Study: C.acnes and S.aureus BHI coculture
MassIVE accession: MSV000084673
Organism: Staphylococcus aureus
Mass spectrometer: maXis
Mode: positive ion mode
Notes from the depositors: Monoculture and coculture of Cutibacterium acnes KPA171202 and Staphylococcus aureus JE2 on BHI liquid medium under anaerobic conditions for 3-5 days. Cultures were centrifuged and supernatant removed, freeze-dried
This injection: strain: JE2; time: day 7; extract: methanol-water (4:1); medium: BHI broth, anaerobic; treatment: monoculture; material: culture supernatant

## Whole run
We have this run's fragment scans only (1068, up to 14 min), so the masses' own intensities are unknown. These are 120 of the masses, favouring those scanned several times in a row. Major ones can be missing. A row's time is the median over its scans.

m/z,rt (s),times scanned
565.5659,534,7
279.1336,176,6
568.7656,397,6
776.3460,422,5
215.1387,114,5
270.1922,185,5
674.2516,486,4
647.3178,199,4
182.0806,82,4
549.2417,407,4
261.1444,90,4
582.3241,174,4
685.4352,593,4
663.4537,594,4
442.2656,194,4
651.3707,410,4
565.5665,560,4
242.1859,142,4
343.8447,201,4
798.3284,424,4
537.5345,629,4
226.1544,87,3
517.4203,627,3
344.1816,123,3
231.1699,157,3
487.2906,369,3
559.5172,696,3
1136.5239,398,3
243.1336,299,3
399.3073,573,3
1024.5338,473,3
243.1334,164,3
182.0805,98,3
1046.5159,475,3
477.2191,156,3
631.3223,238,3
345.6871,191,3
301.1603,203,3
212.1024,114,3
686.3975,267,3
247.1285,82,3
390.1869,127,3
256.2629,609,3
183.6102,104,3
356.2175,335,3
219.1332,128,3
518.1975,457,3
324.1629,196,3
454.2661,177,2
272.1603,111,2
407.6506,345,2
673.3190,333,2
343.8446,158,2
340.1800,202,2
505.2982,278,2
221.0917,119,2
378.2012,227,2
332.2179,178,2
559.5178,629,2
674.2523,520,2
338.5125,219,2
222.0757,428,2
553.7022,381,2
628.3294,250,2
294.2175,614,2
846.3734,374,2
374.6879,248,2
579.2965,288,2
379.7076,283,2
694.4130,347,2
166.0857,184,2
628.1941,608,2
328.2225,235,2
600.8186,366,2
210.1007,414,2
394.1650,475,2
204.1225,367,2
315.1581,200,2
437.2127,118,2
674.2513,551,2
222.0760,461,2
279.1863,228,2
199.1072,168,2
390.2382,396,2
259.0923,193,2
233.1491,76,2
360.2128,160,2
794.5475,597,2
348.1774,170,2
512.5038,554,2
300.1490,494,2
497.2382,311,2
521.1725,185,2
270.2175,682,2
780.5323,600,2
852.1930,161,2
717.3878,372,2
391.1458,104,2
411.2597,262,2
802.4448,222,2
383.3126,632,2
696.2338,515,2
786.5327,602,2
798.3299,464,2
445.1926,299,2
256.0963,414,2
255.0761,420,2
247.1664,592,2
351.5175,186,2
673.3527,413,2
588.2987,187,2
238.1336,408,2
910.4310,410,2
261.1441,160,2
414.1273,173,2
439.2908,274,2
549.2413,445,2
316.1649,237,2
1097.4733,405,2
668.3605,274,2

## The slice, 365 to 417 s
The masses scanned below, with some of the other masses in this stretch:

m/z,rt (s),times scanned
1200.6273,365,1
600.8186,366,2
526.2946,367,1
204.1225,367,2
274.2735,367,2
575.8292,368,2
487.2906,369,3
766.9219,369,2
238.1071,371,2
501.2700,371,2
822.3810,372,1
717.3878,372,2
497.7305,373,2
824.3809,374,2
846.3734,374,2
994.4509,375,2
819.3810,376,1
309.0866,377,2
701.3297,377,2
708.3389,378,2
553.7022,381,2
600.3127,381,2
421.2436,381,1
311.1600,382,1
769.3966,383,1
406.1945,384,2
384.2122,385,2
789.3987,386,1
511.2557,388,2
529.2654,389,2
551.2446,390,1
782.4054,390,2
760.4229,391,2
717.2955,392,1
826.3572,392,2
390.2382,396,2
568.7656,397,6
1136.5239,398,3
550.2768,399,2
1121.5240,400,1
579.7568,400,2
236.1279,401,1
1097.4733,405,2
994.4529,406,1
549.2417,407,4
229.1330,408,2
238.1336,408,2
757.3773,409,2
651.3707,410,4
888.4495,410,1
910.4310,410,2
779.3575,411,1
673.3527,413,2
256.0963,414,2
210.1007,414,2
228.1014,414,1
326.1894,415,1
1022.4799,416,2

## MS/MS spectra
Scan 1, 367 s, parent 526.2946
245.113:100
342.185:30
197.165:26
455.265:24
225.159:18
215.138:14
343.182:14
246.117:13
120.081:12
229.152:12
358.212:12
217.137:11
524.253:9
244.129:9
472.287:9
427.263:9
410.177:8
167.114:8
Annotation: By mass alone: 120.081 C8H10N+.

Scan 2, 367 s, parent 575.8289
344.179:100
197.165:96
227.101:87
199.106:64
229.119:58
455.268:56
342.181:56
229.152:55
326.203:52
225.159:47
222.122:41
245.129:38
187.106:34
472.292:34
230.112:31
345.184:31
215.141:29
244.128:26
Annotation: Unassigned.

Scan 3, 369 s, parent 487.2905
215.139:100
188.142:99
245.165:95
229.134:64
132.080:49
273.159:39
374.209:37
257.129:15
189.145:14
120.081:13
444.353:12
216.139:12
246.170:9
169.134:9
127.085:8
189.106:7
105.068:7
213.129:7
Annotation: Ion C26H39N4O5+, likely [M+H]+ of C26H38N4O5; structure open.
Fragment ions: 374.209 C25H28NO2+; 273.159 C16H21N2O2+; 215.139 C10H19N2O3+; 188.142 C13H18N+; 132.080 C9H10N+; 127.085 C6H11N2O+; 120.081 C8H10N+

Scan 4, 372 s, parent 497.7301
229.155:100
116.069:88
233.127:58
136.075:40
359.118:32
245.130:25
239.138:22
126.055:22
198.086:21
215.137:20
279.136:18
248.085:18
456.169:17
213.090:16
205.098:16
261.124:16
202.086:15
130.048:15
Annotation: By mass alone: 136.075 C8H10NO+, 126.055 C6H8NO2+. Commonly read as 136.075 (tyrosine immonium), though other structures fit.

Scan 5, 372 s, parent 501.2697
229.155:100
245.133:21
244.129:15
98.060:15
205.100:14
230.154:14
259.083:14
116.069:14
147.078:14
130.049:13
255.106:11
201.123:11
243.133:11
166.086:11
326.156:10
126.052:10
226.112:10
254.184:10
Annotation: Tentative composition C26H37N4O6+. This scan alone may not settle the call.

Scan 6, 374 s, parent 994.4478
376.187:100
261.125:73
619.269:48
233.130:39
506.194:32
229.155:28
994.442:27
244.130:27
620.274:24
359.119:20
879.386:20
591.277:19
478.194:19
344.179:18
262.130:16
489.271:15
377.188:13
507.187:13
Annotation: Tentative composition C47H64N9O15+.
Fragment ions: 994.442 C47H64N9O15+ precursor; 344.179 C15H26N3O6+; 244.130 C11H14N7+

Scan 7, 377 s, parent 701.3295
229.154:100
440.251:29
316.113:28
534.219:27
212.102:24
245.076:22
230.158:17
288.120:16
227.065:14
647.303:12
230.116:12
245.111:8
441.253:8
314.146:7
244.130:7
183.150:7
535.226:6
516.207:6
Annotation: Candidate ion formulas, none certain: C40H44F3N4O4+ 0.55. If right, neutral C40H43F3N4O4, [M+H]+. Under C40H44F3N4O4+: fragments: 647.303 C38H42F3N2O4+, 244.130 C13H17F3N+, 230.116 C14H16NO2+, 229.154 C11H21N2O3+, 227.065 C15H9F2+, 212.102 C9H14N3O3+.

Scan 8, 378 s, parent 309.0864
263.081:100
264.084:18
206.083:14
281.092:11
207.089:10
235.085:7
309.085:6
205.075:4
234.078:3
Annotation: [M+H]+ of C17H12N2O4, probably Flazin, O=C(O)c1cc2c([nH]c3ccccc32)c(-c2ccc(CO)o2)n1. Likely class: Harmala alkaloids.
Fragment ions: 309.085 C17H13N2O4+ precursor; 281.092 C16H13N2O3+ (loss of CO); 263.081 C16H11N2O2+ (loss of CH2O2); 235.085 C15H11N2O+ (loss of C2H2O3); 206.083 C14H10N2+•; 205.075 C14H9N2+
Candidates for C17H12N2O4 [M+H]+, with the chance of each: 0.81 Flazin, O=C(O)c1cc2c([nH]c3ccccc32)c(-c2ccc(CO)o2)n1; 0.19 something else

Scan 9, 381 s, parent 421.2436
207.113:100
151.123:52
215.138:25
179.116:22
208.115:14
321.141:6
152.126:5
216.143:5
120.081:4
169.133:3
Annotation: Ion C21H33N4O5+, likely [M+H]+ of C21H32N4O5; structure open. Likely class: Carboxylic acids and derivatives.
Fragment ions: 215.138 C10H19N2O3+; 207.113 C11H15N2O2+; 179.116 C10H15N2O+; 151.123 C9H15N2+; 120.081 C8H10N+

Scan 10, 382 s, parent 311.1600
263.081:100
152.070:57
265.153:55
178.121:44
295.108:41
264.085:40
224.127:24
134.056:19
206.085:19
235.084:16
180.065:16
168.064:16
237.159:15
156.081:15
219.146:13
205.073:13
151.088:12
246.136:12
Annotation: Losses from the precursor: CH2O2 to 265.153, C2H2O3 to 237.159. By mass alone: 152.070 C8H10NO2+.

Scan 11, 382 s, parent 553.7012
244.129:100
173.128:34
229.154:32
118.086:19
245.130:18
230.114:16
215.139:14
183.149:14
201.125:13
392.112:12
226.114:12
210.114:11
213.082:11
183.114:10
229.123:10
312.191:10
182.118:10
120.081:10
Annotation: By mass alone: 173.128 C8H17N2O2+, 118.086 C5H12NO2+.

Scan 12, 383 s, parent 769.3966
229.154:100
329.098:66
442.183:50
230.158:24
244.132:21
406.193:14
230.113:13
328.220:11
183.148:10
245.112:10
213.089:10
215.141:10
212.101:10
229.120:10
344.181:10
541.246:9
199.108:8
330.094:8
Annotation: Not annotated.

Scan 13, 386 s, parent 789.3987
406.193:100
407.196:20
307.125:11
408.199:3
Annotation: Tentative composition C36H58N6NaO12+.
Fragment ions: 307.125 C13H20N2NaO5+

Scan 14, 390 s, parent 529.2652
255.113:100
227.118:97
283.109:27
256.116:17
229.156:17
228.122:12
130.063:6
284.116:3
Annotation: Tentative composition C27H37N4O7+. Another ion of the same compound would help confirm this.
Fragment ions: 283.109 C19H13N3+•; 229.156 C14H19N3+•; 227.118 C14H15N2O+

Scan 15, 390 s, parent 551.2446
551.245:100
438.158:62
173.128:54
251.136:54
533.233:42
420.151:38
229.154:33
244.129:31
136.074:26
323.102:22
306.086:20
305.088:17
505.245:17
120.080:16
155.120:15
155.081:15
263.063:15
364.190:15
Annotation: Losses from the precursor: H2O to 533.233. By mass alone: 155.081 C7H11N2O2+, 120.080 C8H10N+. Commonly read as 120.080 (phenylalanine immonium), though other structures fit.

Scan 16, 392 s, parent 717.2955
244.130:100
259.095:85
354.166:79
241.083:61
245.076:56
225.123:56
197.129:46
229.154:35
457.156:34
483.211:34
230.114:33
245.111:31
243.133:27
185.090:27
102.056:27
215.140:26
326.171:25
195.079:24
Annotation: Unknown.

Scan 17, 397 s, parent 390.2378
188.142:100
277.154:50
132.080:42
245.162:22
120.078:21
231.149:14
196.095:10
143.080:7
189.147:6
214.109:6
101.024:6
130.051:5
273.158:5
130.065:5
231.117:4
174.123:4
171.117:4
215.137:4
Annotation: Tentative composition C21H32N3O4+.
Fragment ions: 277.154 C15H21N2O3+; 273.158 C16H21N2O2+; 231.149 C14H19N2O+; 231.117 C18H15+; 196.095 C10H14NO3+; 188.142 C13H18N+; 174.123 C7H16N3O2+; 171.117 C13H15+; 132.080 C9H10N+; 130.065 C9H8N+

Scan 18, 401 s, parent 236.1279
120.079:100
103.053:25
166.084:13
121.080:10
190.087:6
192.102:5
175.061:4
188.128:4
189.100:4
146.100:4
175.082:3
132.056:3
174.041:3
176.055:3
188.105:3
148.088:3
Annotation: [M+H]+ of C13H17NO3; a weak lead is Phe-C4:0, CCCC(=O)NC(Cc1ccccc1)C(=O)O or something close to it. This scan alone may not settle the call.
Fragment ions: 192.102 C11H14NO2+ (loss of C2H4O); 120.079 C8H10N+; 103.053 C8H7+
Candidates for C13H17NO3 [M+H]+, with the chance of each: 0.40 Phe-C4:0, CCCC(=O)NC(Cc1ccccc1)C(=O)O; 0.60 something else

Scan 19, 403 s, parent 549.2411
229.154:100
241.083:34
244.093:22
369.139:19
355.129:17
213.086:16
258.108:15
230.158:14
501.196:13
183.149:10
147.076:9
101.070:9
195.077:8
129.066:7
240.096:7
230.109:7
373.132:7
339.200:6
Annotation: By mass alone: 147.076 C5H11N2O3+, 129.066 C5H9N2O2+, 101.070 C4H9N2O+.

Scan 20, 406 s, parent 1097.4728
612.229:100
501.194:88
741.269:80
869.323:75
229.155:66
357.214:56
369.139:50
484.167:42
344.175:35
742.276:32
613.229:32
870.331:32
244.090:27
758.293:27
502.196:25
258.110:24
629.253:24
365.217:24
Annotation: Unassigned.

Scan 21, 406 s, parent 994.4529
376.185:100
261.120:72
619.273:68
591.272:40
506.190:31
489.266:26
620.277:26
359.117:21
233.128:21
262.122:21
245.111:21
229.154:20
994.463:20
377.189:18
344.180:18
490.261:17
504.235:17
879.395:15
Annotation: Tentative composition C47H64N9O15+.
Fragment ions: 344.180 C15H26N3O6+; 261.120 C10H13N8O+; 245.111 C8H15N5O4+•; 233.128 C13H17N2O2+; 229.154 C11H21N2O3+

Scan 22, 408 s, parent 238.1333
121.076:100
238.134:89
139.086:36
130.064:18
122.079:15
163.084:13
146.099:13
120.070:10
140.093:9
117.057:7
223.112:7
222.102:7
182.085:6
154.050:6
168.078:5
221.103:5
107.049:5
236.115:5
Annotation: Ion C15H16N3+, likely [M+H]+ of C15H15N3; structure open. Likely class: Indoles and derivatives. This scan alone may not settle the call.
Fragment ions: 238.134 C15H16N3+ precursor; 222.102 C14H12N3+ (loss of CH4); 130.064 C9H8N+; 121.076 C7H9N2+

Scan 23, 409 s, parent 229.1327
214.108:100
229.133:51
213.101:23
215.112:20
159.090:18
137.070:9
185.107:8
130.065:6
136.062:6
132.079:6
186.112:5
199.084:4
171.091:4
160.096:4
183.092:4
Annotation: [M+H]+ of C14H16N2O, probably Aureusimine B, CC(C)c1ncc(Cc2ccccc2)[nH]c1=O.
Fragment ions: 229.133 C14H17N2O+ precursor; 214.108 C13H14N2O+•; 213.101 C13H13N2O+ (loss of CH4); 185.107 C12H13N2+ (loss of C2H4O); 159.090 C10H11N2+ (loss of C4H6O); 137.070 C7H9N2O+ (piece *c1cnc(C(C)C)c(=O)[nH]1); 132.079 C9H10N+ (loss of C5H7NO); 130.065 C9H8N+ (loss of C5H9NO)
Candidates for C14H16N2O [M+H]+, with the chance of each: 0.71 Aureusimine B, CC(C)c1ncc(Cc2ccccc2)[nH]c1=O; 0.29 something else

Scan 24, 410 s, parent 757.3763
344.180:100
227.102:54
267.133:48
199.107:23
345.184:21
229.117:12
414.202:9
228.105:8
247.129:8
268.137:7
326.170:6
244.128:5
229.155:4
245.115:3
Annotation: Tentative composition C37H53N6O11+.
Fragment ions: 344.180 C15H26N3O6+; 326.170 C15H24N3O5+; 244.128 C10H18N3O4+; 229.117 C10H17N2O4+; 227.102 C10H15N2O4+; 199.107 C9H15N2O3+

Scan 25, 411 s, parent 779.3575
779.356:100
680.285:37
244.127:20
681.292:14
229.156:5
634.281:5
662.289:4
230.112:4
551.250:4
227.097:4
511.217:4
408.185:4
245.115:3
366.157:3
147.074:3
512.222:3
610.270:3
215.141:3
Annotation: Tentative composition C37H52N6NaO11+. Another ion of the same compound would help confirm this.
Fragment ions: 779.356 C37H52N6NaO11+ precursor; 681.292 C32H44N5NaO10+•; 680.285 C32H43N5NaO10+ (loss of C5H9NO); 245.115 C15H17O3+; 244.127 C10H18N3O4+; 230.112 C9H16N3O4+; 229.156 C14H22NaO+; 227.097 C5H15N4O6+

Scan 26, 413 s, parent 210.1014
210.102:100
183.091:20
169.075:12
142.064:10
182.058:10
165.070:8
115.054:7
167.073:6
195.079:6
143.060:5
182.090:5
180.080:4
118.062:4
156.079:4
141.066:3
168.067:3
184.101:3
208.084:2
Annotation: Likely calcium adduct ion: CaC7H19N2ONa+.

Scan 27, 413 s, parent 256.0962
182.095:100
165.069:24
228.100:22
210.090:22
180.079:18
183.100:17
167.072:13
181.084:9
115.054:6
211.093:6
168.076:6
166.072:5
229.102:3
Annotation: [M+H]+ of C15H13NO3; best candidate, uncertain: O=Cc1ccc2n1C(Cc1ccccc1)C(=O)OC2.
Fragment ions: 228.100 C14H14NO2+ (loss of CO); 210.090 C14H12NO+ (loss of CH2O2); 182.095 C13H12N+ (loss of C2H2O3); 180.079 C13H10N+ (loss of C2H4O3); 167.072 C12H9N+•; 165.069 C13H9+ (loss of C2H5NO3); 115.054 C9H7+
Candidates for C15H13NO3 [M+H]+, with the chance of each: 0.62 O=Cc1ccc2n1C(Cc1ccccc1)C(=O)OC2; 0.04 O=C(O)Cc1cc2c([nH]1)C(=O)c1ccccc1CC2; 0.34 something else

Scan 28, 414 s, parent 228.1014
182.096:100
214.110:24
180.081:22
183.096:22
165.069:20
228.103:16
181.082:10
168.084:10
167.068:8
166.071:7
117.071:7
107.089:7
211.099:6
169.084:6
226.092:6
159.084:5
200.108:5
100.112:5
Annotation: Ion C14H14NO2+, likely [M+H]+ of C14H13NO2; structure open. This scan alone may not settle the call.
Fragment ions: 228.103 C14H14NO2+ precursor; 182.096 C13H12N+ (loss of CH2O2); 180.081 C13H10N+ (loss of CH4O2); 165.069 C13H9+ (loss of CH5NO2)
Candidates for C14H13NO2 [M+H]+, with the chance of each: 0.38 2-(2-anilinophenyl)acetic acid, O=C(O)Cc1ccccc1Nc1ccccc1; 0.05 1,2,3,4-tetrahydrobenzo[f]quinoline-3-carboxylic acid, O=C(O)C1CCc2c(ccc3ccccc23)N1; 0.57 something else

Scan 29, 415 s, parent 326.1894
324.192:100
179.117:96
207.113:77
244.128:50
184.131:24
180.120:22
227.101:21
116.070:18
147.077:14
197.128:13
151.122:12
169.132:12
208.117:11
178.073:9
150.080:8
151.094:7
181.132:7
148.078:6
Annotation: By mass alone: 151.122 C9H15N2+, 116.070 C5H10NO2+.

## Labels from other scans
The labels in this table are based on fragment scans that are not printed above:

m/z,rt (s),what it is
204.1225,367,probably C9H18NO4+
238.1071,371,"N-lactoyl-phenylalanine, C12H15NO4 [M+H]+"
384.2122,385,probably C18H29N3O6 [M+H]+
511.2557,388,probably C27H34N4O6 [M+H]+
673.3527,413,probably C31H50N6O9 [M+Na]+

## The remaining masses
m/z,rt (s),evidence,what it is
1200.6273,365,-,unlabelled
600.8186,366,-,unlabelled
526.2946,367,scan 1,unlabelled
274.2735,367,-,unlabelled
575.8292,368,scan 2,unlabelled
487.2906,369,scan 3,probably C26H38N4O5 [M+H]+
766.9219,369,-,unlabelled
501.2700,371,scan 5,tentatively C26H37N4O6+
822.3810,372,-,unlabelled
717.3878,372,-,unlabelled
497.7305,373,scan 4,unlabelled
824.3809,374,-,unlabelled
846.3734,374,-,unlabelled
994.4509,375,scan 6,tentatively C47H64N9O15+
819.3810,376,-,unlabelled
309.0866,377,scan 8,"likely Flazin, C17H12N2O4 [M+H]+"
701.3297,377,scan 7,unlabelled
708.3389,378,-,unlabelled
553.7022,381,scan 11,unlabelled
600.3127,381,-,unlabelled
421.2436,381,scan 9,probably C21H32N4O5 [M+H]+
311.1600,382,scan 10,unlabelled
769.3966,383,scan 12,unlabelled
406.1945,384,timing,probably [M+Na]+ of the molecule that gives 384.2122 (C18H29N3O6)
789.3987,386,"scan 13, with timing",probably [2M+Na]+ of the molecule that gives 384.2122 (C18H29N3O6)
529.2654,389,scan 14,tentatively C27H37N4O7+
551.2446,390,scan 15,unlabelled
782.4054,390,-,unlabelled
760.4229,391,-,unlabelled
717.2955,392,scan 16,unlabelled
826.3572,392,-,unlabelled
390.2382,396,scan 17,tentatively C21H32N3O4+
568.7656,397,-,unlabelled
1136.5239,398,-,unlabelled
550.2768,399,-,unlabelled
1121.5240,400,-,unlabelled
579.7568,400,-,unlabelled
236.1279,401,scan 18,"tentatively Phe-C4:0 or an isomer, C13H17NO3 [M+H]+"
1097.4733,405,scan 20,unlabelled
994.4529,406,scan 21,tentatively C47H64N9O15+
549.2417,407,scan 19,unlabelled
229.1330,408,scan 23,"likely Aureusimine B, C14H16N2O [M+H]+"
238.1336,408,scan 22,probably C15H15N3 [M+H]+
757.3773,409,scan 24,tentatively C37H53N6O11+
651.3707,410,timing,probably [M+H]+ of the molecule that gives 673.3527 (C31H50N6O9)
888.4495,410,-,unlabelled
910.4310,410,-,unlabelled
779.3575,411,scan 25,tentatively C37H52N6NaO11+
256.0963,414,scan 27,"tentatively O=Cc1ccc2n1C(Cc1ccccc1)C(=O)OC2, C15H13NO3 [M+H]+"
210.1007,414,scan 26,probably a calcium adduct ion
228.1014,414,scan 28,probably C14H13NO2 [M+H]+
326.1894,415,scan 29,unlabelled
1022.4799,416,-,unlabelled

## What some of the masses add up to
- At 385 s, 3 masses probably come from one molecule, C18H29N3O6: 384.2122 [M+H]+, 406.1945 [M+Na]+ and 789.3987 [2M+Na]+.
- At 413 s, 2 masses probably come from one molecule, C31H50N6O9: 673.3527 [M+Na]+ and 651.3707 [M+H]+.